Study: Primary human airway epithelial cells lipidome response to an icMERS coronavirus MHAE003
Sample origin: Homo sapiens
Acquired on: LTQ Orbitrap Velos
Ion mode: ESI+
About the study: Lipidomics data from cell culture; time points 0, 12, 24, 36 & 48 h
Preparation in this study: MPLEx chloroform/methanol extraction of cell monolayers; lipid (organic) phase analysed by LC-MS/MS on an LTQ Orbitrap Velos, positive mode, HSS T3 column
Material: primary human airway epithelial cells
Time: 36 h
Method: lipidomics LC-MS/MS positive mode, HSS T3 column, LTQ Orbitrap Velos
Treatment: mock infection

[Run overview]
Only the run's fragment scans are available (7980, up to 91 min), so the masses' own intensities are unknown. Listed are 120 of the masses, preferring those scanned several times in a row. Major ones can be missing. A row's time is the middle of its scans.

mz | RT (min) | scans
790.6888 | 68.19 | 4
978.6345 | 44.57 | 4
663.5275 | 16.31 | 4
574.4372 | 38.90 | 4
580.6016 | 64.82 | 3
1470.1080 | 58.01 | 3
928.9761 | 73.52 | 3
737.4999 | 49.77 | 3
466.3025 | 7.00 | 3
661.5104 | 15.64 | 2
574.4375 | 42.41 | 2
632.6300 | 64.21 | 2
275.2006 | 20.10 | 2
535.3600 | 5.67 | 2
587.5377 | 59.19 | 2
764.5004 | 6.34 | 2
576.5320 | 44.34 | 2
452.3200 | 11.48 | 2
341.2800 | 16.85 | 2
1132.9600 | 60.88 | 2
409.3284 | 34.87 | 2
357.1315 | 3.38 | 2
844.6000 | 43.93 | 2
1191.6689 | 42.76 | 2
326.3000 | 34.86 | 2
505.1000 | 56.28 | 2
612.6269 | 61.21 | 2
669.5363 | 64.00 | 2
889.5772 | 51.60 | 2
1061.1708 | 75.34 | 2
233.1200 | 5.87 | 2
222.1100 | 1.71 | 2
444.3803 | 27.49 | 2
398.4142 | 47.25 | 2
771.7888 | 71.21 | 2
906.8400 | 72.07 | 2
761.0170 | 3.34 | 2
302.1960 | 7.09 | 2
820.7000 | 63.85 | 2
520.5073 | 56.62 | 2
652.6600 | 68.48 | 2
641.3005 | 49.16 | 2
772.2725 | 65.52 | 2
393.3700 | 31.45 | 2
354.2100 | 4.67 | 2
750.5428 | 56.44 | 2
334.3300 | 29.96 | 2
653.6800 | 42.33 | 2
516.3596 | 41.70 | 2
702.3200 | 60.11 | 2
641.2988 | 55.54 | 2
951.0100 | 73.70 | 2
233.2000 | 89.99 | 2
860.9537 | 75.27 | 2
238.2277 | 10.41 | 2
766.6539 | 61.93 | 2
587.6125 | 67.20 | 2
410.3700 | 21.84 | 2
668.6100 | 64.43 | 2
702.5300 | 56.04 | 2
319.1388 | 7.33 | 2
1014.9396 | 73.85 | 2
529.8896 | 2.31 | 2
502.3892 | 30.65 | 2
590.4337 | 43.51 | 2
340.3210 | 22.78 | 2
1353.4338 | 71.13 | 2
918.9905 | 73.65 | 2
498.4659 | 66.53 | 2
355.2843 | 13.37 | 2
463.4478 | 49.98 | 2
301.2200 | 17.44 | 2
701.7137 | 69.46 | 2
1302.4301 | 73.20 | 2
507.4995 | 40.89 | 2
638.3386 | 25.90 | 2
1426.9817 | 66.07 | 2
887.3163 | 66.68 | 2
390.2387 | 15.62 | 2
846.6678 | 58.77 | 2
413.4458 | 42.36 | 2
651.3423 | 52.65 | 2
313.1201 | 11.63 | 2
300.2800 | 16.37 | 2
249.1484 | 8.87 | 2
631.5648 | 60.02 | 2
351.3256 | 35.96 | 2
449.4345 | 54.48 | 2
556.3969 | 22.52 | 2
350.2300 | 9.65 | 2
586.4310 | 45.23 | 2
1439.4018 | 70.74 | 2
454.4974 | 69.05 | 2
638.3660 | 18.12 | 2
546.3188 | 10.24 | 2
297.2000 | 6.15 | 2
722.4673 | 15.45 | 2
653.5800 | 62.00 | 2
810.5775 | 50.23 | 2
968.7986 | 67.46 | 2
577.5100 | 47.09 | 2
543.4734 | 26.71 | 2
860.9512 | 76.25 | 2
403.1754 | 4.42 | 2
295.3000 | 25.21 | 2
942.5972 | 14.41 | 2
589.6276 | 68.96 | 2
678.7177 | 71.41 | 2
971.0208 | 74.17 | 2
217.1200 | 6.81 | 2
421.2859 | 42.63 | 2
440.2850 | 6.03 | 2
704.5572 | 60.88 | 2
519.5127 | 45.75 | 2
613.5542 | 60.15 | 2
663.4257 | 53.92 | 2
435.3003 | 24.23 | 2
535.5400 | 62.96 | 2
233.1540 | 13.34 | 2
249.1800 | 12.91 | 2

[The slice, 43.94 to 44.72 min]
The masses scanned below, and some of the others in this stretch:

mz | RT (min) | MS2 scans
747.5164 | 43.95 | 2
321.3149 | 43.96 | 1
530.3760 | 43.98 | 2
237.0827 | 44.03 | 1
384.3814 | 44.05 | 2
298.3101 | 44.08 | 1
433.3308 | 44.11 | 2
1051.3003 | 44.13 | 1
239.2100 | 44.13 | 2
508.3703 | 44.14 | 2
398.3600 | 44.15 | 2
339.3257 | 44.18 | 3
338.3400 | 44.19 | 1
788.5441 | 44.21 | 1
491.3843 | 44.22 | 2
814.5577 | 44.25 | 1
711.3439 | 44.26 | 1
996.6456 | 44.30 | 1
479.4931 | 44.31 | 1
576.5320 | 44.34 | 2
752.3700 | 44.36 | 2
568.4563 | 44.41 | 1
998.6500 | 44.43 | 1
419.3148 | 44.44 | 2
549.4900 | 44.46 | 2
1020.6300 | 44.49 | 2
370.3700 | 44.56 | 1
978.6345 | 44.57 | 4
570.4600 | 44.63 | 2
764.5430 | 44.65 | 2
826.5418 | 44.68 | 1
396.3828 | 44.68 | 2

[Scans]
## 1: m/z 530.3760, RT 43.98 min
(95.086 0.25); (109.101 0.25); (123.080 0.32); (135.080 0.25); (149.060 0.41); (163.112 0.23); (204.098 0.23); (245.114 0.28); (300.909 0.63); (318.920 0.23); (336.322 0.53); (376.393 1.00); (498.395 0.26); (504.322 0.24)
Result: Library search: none. No formula scored well. Fragments with one fitting formula: 163.112 C11H15O+, 109.101 C8H13+, 95.086 C7H11+.

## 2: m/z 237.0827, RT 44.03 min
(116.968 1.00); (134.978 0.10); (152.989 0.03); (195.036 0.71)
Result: Likely inorganic or metal-containing ion. Confidence 0.93.

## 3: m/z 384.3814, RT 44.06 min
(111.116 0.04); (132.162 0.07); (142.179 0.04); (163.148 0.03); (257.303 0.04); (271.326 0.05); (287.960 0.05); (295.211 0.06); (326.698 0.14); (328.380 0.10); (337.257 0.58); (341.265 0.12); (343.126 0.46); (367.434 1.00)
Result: Tentative composition C24H50NO2+. A better scan would help confirm this. Much of the strong signal is not assigned to this ion.

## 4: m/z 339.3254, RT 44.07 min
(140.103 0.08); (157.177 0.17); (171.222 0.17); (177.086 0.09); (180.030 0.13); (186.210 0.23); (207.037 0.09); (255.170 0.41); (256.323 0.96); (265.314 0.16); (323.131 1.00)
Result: Tentative composition C22H43O2+. Much of the strong signal is not assigned to this ion.

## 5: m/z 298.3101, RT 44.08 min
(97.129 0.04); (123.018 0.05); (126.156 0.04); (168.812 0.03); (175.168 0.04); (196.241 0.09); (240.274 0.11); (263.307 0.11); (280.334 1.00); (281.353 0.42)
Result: Ion formula C19H40NO+; adduct and structure open. Much of the strong signal is not assigned to this ion.

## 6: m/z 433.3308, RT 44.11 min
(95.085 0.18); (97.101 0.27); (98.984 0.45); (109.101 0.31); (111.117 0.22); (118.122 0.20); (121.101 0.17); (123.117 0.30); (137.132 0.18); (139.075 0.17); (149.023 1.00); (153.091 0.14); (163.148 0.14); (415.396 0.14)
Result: Assigned ions: 149.023 C8H5O3+, 123.117 C9H15+, 109.101 C8H13+, 97.101 C7H13+. Tentative composition C27H45O4+. Confidence 0.83.

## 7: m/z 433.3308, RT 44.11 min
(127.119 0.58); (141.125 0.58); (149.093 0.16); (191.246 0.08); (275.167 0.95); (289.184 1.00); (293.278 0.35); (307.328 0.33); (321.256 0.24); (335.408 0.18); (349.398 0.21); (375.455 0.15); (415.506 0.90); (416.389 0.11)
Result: Tentative composition C27H45O4+. A better scan would help confirm this. Much of the strong signal is not assigned to this ion.

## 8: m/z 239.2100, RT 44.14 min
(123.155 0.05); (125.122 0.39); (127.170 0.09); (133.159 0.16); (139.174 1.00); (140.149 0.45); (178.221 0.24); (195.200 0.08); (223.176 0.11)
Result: Ion formula C14H27N2O+; adduct and structure open. A better scan would help confirm this. Much of the strong signal is not assigned to this ion.

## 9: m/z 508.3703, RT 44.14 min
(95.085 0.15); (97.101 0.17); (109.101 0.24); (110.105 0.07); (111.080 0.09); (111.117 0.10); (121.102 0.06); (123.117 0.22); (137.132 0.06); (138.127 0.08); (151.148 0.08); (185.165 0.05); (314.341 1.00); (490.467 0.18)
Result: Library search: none. No formula scored well. Fragments with one fitting formula: 123.117 C9H15+, 111.117 C8H15+, 109.101 C8H13+, 97.101 C7H13+, 95.085 C7H11+.

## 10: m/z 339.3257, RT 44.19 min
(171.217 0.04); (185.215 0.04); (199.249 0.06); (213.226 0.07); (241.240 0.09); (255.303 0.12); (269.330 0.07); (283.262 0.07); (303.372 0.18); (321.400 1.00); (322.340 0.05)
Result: Fragments: 283.262 C18H35O2+, 255.303 C18H39+. Tentative composition C22H43O2+. Much of the strong signal is not assigned to this ion.

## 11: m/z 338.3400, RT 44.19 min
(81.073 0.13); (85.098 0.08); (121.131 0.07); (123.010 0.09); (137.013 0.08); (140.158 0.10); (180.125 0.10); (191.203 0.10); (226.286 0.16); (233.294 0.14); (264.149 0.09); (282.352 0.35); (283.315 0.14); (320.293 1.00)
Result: Tentative composition C22H44NO+. A better scan would help confirm this.

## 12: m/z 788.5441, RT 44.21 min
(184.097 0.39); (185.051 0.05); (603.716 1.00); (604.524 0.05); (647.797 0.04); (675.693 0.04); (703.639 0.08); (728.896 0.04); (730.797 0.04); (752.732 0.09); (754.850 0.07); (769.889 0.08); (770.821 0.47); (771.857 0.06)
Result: Tentative composition C42H79NO10P+. Much of the strong signal is not assigned to this ion.

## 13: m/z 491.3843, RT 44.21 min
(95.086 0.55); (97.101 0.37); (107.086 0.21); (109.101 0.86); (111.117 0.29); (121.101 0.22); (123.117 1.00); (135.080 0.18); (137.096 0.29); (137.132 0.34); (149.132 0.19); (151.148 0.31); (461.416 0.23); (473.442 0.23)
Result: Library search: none. Ranked ion formulas (unconfirmed): C29H51N2O4+, score 0.54. Under C29H51N2O4+: fragments: 151.148 C11H19+, 137.132 C10H17+, 123.117 C9H15+, 109.101 C8H13+, 97.101 C7H13+, 95.086 C7H11+.

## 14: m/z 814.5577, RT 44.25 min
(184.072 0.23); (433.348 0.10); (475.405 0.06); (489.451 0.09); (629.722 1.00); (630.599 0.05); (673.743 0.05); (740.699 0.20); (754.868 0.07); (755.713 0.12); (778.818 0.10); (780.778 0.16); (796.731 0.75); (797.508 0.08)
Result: Assigned ions: 489.451 C29H61O5+, 433.348 C31H45O+, 184.072 C5H15NO4P+. Tentative composition C44H81NO10P+. Much of the strong signal is not assigned to this ion.

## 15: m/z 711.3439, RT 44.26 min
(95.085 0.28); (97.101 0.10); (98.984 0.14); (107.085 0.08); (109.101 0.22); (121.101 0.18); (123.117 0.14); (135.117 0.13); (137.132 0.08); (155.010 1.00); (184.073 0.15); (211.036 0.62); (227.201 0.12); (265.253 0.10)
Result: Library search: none. No formula scored well. Fragments with one fitting formula: 135.117 C10H15+, 123.117 C9H15+, 121.101 C9H13+, 109.101 C8H13+, 95.085 C7H11+.

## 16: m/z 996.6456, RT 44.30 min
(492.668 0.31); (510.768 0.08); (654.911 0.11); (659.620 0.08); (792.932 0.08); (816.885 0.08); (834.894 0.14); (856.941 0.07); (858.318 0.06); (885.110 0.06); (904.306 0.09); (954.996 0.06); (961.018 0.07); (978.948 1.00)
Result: Tentative composition C50H94NO18+. This ion alone may not settle the call. Much of the strong signal is not assigned to this ion.

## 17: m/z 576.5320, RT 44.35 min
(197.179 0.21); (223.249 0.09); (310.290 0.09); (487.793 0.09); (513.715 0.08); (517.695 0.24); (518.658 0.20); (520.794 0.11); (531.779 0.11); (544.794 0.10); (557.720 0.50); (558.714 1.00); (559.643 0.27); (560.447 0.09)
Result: Likely inorganic or metal-containing ion. Confidence 0.65.

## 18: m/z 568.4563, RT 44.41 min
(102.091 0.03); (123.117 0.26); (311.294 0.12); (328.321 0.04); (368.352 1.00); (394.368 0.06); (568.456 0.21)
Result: Assigned product ions: 394.368 C25H48NO2+, 368.352 C23H46NO2+, 311.294 C20H39O2+, 123.117 C9H15+. Ion C33H62NO6+, likely [M+H]+ of C33H61NO6; structure open. Confidence 0.83.
Possible structures for C33H61NO6 [M+H]+ (probability): CCCCCCCCCCCCCCCCCC(=O)OCCN1C(C)(C)CC(OC(=O)CCC(=O)O)CC1(C)C (in silico): 21% | not listed: 79%

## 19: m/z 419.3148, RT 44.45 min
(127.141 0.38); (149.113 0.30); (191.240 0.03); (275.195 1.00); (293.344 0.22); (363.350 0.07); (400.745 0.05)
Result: Ion formula C26H43O4+; adduct and structure open. A better scan would help confirm this. Much of the strong signal is not assigned to this ion.

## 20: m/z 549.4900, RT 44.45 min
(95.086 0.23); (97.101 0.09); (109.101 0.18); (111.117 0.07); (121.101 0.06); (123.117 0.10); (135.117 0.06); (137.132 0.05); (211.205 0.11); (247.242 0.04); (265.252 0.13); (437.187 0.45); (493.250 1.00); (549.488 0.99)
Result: Fragments: 265.252 C18H33O+, 211.205 C14H27O+, 123.117 C9H15+, 109.101 C8H13+, 97.101 C7H13+, 95.086 C7H11+. Tentative composition C35H65O4+.

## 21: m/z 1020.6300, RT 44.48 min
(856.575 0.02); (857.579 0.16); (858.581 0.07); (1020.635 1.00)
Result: Tentative composition C50H93NNaO18+. What was isolated is the M+2 isotope of that ion. Confidence 0.60.

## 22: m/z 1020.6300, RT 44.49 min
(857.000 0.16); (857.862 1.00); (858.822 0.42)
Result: Tentative composition C50H93NNaO18+. What was isolated is the M+2 isotope of that ion.

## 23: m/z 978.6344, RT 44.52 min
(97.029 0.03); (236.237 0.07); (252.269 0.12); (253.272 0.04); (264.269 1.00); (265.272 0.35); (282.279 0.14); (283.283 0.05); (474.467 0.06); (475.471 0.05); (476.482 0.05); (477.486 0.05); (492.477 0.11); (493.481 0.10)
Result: Assigned product ions: 492.477 C32H62NO2+, 282.279 C18H36NO+, 264.269 C18H34N+, 252.269 C17H34N+. Ion C50H92NO17+, likely [M+H-H2O]+ of C50H93NO18; structure open. Confidence 0.95. Likely class: Sphingolipids.
Possible structures for C50H93NO18 [M+H-H2O]+ (probability): CCCCCCCCCCCCCC=CC(O)C(COC1OC(CO)C(OC2OC(CO)C(OC3OC(CO)C(O)C(O)C3O)C(O)C2O)C(O)C1O)NC(=O)CCCCCCCCCCCCC: 24% | iGb3Cer d18:1/14:0, CCCCCCCCCCCCCC=CC(O)C(COC1OC(CO)C(OC2OC(CO)C(O)C(OC3OC(CO)C(O)C(O)C3O)C2O)C(O)C1O)NC(=O)CCCCCCCCCCCCC: 14% | not listed: 62%

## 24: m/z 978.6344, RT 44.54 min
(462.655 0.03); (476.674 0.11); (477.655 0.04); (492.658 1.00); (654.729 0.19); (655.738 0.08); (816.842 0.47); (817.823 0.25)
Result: Ion formula C50H92NO17+; adduct and structure open. A better scan would help confirm this. Much of the strong signal is not assigned to this ion.

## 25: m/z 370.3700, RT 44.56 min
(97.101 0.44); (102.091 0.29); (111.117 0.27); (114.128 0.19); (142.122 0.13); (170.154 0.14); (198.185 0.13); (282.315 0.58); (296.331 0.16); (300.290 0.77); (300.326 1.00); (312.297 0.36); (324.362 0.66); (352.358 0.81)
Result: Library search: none. No formula scored well. Fragments with one fitting formula: 114.128 C7H16N+, 111.117 C8H15+, 97.101 C7H13+.

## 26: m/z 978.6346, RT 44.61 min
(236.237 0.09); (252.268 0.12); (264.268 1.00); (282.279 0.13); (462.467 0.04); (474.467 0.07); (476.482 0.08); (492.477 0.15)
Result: Fragments: 492.477 C32H62NO2+, 264.268 C18H34N+. Ion C50H92NO17+, likely [M+H-H2O]+ of C50H93NO18; structure open. Confidence 0.99.
Possible structures for C50H93NO18 [M+H-H2O]+ (probability): CCCCCCCCCCCCCC=CC(O)C(COC1OC(CO)C(OC2OC(CO)C(OC3OC(CO)C(O)C(O)C3O)C(O)C2O)C(O)C1O)NC(=O)CCCCCCCCCCCCC: 24% | iGb3Cer d18:1/14:0, CCCCCCCCCCCCCC=CC(O)C(COC1OC(CO)C(OC2OC(CO)C(O)C(OC3OC(CO)C(O)C(O)C3O)C2O)C(O)C1O)NC(=O)CCCCCCCCCCCCC: 14% | not listed: 62%

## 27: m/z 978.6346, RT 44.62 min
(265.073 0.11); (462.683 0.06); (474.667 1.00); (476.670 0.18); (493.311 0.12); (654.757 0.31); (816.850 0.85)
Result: Ion formula C50H92NO17+; adduct and structure open. A better scan would help confirm this. Much of the strong signal is not assigned to this ion.

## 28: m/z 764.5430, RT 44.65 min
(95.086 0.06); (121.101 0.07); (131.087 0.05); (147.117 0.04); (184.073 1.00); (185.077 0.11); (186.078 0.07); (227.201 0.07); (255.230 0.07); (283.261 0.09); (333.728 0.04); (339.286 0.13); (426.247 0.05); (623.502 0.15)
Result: A weak lead: PC 32:1;O2, C40H78NO10P, [M+H]+. A better scan would help confirm this. Confidence 0.69.

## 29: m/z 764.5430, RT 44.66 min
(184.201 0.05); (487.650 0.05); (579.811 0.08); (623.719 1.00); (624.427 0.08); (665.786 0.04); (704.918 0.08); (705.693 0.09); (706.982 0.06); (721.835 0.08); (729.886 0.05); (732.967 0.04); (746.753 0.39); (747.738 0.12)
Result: Tentative composition C40H79NO10P+. Much of the strong signal is not assigned to this ion.

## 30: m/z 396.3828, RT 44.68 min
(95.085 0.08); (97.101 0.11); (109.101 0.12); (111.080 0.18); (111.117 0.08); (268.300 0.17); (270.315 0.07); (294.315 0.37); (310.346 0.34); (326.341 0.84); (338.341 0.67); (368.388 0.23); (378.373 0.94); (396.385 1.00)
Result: Tentative composition C25H50NO2+. A better scan would help confirm this. Confidence 0.71.

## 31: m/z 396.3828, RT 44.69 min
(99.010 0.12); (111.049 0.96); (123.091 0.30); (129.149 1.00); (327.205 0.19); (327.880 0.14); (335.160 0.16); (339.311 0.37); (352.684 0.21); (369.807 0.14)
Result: Tentative composition C25H50NO2+. A better scan would help confirm this. Much of the strong signal is not assigned to this ion.

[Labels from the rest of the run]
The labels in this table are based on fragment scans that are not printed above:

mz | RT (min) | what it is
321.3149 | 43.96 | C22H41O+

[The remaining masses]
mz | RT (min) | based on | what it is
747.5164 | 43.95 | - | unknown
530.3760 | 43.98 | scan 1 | unknown
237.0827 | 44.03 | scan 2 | probably an inorganic or metal-containing ion
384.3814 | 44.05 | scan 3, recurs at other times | tentatively C24H50NO2+ (the spectrum may be mixed) (perhaps background, or a peak's tail)
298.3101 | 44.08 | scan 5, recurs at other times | probably C19H40NO+ (the spectrum may be mixed) (perhaps background, or a peak's tail)
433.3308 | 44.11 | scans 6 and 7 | tentatively C27H45O4+
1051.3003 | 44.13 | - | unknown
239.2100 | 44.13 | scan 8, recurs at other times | probably C14H27N2O+ (the spectrum may be mixed) (perhaps background, or a peak's tail)
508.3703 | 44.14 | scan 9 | unknown
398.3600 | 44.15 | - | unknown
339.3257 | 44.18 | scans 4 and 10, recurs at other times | tentatively C22H43O2+ (the spectrum may be mixed) (perhaps background, or a peak's tail)
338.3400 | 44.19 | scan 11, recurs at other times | tentatively C22H44NO+ (perhaps background, or a peak's tail)
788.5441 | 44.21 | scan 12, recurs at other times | tentatively C42H79NO10P+ (the spectrum may be mixed) (perhaps background, or a peak's tail)
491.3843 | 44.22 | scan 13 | unknown
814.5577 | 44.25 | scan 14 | tentatively C44H81NO10P+ (the spectrum may be mixed)
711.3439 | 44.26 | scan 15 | unknown
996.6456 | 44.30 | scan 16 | tentatively C50H94NO18+ (the spectrum may be mixed)
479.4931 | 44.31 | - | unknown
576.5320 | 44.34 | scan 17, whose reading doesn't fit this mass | unknown
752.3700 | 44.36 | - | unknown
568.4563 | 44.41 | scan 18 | probably C33H61NO6 [M+H]+
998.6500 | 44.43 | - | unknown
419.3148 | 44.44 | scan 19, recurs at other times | probably C26H43O4+ (the spectrum may be mixed) (perhaps background, or a peak's tail)
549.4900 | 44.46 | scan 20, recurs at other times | tentatively C35H65O4+ (perhaps background, or a peak's tail)
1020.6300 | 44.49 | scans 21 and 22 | perhaps an isotope peak of C50H93NNaO18+
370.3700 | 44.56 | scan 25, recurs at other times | unknown (perhaps background, or a peak's tail)
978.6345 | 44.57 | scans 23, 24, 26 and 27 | probably C50H93NO18 [M+H-H2O]+
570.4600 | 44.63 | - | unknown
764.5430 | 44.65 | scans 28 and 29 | tentatively PC 32:1;O2, C40H78NO10P [M+H]+
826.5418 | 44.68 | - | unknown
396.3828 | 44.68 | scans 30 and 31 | tentatively C25H50NO2+